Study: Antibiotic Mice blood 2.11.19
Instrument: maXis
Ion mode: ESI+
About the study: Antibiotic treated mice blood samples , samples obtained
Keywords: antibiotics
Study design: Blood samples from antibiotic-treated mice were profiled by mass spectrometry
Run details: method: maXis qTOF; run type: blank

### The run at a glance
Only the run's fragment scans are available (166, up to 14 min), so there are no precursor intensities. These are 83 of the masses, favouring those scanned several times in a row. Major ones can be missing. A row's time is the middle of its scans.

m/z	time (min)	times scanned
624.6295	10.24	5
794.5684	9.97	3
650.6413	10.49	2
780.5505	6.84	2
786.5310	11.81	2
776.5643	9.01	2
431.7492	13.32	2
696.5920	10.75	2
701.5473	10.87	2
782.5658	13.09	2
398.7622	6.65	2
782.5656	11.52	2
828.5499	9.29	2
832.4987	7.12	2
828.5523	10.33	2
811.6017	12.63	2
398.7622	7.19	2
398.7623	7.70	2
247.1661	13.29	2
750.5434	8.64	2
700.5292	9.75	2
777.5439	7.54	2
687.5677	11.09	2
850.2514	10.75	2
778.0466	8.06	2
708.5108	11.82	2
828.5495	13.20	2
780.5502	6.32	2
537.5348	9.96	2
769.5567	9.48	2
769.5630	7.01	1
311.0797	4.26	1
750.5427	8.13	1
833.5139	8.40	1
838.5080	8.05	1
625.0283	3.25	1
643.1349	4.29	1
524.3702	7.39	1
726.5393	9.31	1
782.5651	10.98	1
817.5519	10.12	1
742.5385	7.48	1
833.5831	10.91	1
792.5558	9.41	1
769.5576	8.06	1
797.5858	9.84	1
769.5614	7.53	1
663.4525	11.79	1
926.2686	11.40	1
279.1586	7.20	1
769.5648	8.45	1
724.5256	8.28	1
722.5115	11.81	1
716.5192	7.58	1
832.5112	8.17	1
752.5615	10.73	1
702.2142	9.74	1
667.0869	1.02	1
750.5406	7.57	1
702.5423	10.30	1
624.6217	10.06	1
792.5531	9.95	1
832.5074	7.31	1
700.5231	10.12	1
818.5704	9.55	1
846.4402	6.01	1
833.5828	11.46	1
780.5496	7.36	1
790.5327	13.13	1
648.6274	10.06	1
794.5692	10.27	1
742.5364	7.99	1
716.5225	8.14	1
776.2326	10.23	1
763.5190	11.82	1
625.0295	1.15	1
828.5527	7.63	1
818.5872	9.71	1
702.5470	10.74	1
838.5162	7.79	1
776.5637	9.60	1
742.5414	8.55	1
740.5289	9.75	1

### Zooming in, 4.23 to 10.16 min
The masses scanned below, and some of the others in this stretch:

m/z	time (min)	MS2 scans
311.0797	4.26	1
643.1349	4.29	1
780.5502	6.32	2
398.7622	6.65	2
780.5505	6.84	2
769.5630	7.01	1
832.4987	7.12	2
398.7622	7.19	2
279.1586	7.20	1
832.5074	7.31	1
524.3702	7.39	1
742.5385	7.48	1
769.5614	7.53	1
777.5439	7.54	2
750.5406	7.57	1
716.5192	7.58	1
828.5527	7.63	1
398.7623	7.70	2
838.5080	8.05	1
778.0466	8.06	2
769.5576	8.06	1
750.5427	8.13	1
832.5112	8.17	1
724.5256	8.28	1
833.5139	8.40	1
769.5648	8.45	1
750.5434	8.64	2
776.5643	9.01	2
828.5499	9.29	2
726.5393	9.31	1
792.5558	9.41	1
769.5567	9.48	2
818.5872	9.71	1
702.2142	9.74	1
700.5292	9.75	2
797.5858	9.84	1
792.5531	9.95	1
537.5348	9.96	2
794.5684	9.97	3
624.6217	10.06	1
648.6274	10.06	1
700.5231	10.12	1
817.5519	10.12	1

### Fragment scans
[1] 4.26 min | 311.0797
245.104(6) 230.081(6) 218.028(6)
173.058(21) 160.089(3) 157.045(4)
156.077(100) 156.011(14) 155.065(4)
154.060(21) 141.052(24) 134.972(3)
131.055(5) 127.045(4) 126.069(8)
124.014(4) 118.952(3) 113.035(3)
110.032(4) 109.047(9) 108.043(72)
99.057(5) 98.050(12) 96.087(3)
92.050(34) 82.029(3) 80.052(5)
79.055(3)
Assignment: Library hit: Sulfadimethoxine; C12H14N4O4S; [M+H]+; COc1cc(NS(=O)(=O)c2ccc(N)cc2)nc(OC)n1. The isomer Sulfadoxine (COc1ncnc(NS(=O)(=O)c2ccc(N)cc2)c1OC) fits about as well.

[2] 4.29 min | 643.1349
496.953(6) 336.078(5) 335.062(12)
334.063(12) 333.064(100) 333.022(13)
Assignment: Comes out with scan 1, and together they fit one molecule, C12H14N4O4S, as [M+H]+ there and [2M+Na]+ here. That would make the ion C24H28N8NaO8S2+.

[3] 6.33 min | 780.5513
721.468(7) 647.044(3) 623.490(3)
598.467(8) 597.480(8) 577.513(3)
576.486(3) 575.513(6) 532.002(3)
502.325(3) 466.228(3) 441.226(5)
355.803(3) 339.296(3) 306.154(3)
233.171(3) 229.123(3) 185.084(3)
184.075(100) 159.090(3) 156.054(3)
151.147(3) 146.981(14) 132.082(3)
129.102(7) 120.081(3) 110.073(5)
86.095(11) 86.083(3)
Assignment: Probably PC 36:5, C44H78NO8P, as [M+H]+. (p = 0.77)

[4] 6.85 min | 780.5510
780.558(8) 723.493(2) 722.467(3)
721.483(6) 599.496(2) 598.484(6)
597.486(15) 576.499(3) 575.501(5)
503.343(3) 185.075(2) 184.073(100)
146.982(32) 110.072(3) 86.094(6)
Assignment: Best ion formula, uncertain: C42H80NNaO8P+. (p = 0.62) Likely class: Glycerophospholipids.

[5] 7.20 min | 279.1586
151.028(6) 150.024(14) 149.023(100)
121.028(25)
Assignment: Likely formula C16H22O4 ([M+H]+, ion C16H23O4+). (p = 0.85) Likely class: Benzene and substituted derivatives.

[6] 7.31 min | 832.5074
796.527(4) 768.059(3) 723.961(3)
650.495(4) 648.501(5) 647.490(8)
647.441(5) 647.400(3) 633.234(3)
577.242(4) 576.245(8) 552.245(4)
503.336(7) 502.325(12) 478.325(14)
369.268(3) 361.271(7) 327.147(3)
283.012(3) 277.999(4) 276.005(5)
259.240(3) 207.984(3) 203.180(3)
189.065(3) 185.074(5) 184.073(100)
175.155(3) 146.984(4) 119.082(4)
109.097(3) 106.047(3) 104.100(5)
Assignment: Best ion formula, uncertain: C46H75NO10P+. (p = 0.56)

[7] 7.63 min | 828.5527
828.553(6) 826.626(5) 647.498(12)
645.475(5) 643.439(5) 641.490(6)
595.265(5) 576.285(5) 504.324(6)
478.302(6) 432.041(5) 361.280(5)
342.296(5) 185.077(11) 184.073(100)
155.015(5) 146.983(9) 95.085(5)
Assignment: Probably PC 40:9, C48H78NO8P, as [M+H]+. (p = 0.75)

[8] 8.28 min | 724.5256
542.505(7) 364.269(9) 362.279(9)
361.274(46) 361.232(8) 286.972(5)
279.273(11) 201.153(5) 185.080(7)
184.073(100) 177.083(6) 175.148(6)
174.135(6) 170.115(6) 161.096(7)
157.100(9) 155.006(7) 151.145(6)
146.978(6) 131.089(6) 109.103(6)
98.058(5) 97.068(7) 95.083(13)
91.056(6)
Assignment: Best ion formula, uncertain: C41H75NO7P+.

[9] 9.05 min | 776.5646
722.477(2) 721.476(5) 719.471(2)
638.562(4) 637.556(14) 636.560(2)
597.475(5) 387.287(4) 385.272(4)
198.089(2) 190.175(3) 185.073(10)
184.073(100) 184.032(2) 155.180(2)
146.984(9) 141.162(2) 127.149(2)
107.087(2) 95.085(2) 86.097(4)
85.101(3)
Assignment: Best ion formula, uncertain: C45H79NO7P+. (p = 0.63)

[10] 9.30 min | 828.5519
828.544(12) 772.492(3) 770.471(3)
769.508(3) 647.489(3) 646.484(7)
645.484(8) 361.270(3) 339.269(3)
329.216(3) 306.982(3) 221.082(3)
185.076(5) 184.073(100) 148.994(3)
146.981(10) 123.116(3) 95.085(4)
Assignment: Best ion formula, uncertain: C46H80NNaO8P+. (p = 0.85)

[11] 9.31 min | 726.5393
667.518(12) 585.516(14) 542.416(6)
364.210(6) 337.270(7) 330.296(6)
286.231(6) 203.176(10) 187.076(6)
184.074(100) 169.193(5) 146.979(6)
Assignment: Best ion formula, uncertain: C41H77NO7P+. (p = 0.79) Likely class: Glycerophospholipids.

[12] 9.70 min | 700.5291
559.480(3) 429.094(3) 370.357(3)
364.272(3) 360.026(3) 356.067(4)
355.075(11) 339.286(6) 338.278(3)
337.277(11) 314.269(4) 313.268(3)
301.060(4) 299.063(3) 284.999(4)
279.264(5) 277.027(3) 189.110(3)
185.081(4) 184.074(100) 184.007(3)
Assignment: Best ion formula, uncertain: C39H75NO7P+. (p = 0.84) Likely class: Glycerophospholipids.

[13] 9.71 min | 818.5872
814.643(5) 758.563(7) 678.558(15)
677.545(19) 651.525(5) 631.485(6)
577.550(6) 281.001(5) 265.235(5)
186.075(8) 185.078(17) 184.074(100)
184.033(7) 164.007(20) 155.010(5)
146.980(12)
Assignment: Best ion formula, uncertain: C44H85NO10P+. (p = 0.76) Likely class: Glycerophospholipids.

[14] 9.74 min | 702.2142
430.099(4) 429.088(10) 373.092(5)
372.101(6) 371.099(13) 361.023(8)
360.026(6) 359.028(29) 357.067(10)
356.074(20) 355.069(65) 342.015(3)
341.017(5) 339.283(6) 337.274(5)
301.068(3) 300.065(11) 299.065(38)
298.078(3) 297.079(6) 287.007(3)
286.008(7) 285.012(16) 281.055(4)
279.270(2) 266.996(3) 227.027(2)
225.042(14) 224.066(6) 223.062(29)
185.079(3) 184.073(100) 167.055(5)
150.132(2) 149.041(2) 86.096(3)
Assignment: Likely siloxane background ion. (p = 0.95)

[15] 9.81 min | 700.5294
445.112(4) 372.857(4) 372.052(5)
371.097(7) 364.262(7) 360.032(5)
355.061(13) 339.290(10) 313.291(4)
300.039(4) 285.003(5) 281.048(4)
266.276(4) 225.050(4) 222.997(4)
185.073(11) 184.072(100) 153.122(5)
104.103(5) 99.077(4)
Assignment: Best ion formula, uncertain: C39H75NO7P+. (p = 0.73)

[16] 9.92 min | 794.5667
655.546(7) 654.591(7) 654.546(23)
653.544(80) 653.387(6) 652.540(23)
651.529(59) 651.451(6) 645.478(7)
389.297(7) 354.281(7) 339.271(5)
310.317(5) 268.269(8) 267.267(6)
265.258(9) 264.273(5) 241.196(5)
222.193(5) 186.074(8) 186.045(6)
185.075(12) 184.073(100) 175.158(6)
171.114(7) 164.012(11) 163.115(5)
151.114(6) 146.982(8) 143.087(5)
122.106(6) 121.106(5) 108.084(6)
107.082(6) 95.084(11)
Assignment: Ion formula C45H81NO8P+; adduct and structure open. (p = 0.97) Likely class: Glycerophospholipids.

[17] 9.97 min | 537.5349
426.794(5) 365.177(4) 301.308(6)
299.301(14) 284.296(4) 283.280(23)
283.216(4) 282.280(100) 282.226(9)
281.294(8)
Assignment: [M+H]+ of C34H68N2O2; a weak lead is N-[2-(hexadecanoylamino)ethyl]hexadecanamide, CCCCCCCCCCCCCCCC(=O)NCCNC(=O)CCCCCCCCCCCCCCC or something close to it. (p = 0.66) Likely class: Fatty Acyls.

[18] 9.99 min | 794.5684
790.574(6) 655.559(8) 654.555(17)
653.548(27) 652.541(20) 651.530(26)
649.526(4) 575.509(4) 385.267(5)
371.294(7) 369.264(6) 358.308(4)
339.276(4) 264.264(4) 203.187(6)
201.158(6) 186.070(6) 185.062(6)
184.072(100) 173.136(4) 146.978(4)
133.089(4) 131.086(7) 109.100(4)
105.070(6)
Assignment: Ion formula C45H81NO8P+; adduct and structure open. (p = 0.99) Likely class: Glycerophospholipids.

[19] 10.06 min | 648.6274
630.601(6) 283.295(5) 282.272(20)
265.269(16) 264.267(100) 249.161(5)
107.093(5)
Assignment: Likely formula C42H81NO3 ([M+H]+, ion C42H82NO3+). (p = 0.86)

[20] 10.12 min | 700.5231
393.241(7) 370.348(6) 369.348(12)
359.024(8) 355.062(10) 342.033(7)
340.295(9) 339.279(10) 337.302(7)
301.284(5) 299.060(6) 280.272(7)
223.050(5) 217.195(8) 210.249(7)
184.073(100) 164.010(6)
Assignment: Level 4: C39H75NO7P+.

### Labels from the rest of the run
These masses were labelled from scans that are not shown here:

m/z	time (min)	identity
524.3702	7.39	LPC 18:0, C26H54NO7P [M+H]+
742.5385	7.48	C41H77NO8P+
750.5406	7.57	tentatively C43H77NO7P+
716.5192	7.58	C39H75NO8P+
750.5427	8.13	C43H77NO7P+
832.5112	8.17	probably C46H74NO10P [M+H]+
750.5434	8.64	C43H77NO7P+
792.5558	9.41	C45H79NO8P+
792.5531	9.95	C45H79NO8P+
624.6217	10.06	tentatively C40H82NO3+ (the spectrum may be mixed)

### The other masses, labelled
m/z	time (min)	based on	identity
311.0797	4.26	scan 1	putatively Sulfadimethoxine or an isomer, C12H14N4O4S [M+H]+, often an added standard
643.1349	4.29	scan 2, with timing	probably [2M+Na]+ of the molecule that gives 311.0797 (putatively Sulfadimethoxine or an isomer), often an added standard
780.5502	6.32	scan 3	likely PC 36:5, C44H78NO8P [M+H]+
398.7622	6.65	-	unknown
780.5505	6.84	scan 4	tentatively C42H80NNaO8P+
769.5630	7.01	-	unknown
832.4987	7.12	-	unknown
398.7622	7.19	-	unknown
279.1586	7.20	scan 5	probably C16H22O4 [M+H]+
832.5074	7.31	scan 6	tentatively C46H75NO10P+
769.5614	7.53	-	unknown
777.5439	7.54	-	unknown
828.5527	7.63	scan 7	likely PC 40:9, C48H78NO8P [M+H]+
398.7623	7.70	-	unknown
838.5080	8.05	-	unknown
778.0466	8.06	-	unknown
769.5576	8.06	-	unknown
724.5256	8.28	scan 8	tentatively C41H75NO7P+
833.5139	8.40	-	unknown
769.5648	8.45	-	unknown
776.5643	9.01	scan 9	tentatively C45H79NO7P+
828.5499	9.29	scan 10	tentatively C46H80NNaO8P+
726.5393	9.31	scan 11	tentatively C41H77NO7P+
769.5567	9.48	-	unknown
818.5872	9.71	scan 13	tentatively C44H85NO10P+
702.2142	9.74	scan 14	probably a siloxane background ion
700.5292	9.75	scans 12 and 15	tentatively C39H75NO7P+
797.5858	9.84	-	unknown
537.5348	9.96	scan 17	tentatively N-[2-(hexadecanoylamino)ethyl]hexadecanamide or an isomer, C34H68N2O2 [M+H]+, usually a lab contaminant
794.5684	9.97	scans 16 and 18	C45H81NO8P+
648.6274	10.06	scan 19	probably C42H81NO3 [M+H]+
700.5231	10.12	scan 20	C39H75NO7P+
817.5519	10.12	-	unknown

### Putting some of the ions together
- At 4.26 min, 2 masses probably come from one molecule, putatively Sulfadimethoxine or an isomer (C12H14N4O4S), often an added standard: 311.0797 [M+H]+ and 643.1349 [2M+Na]+.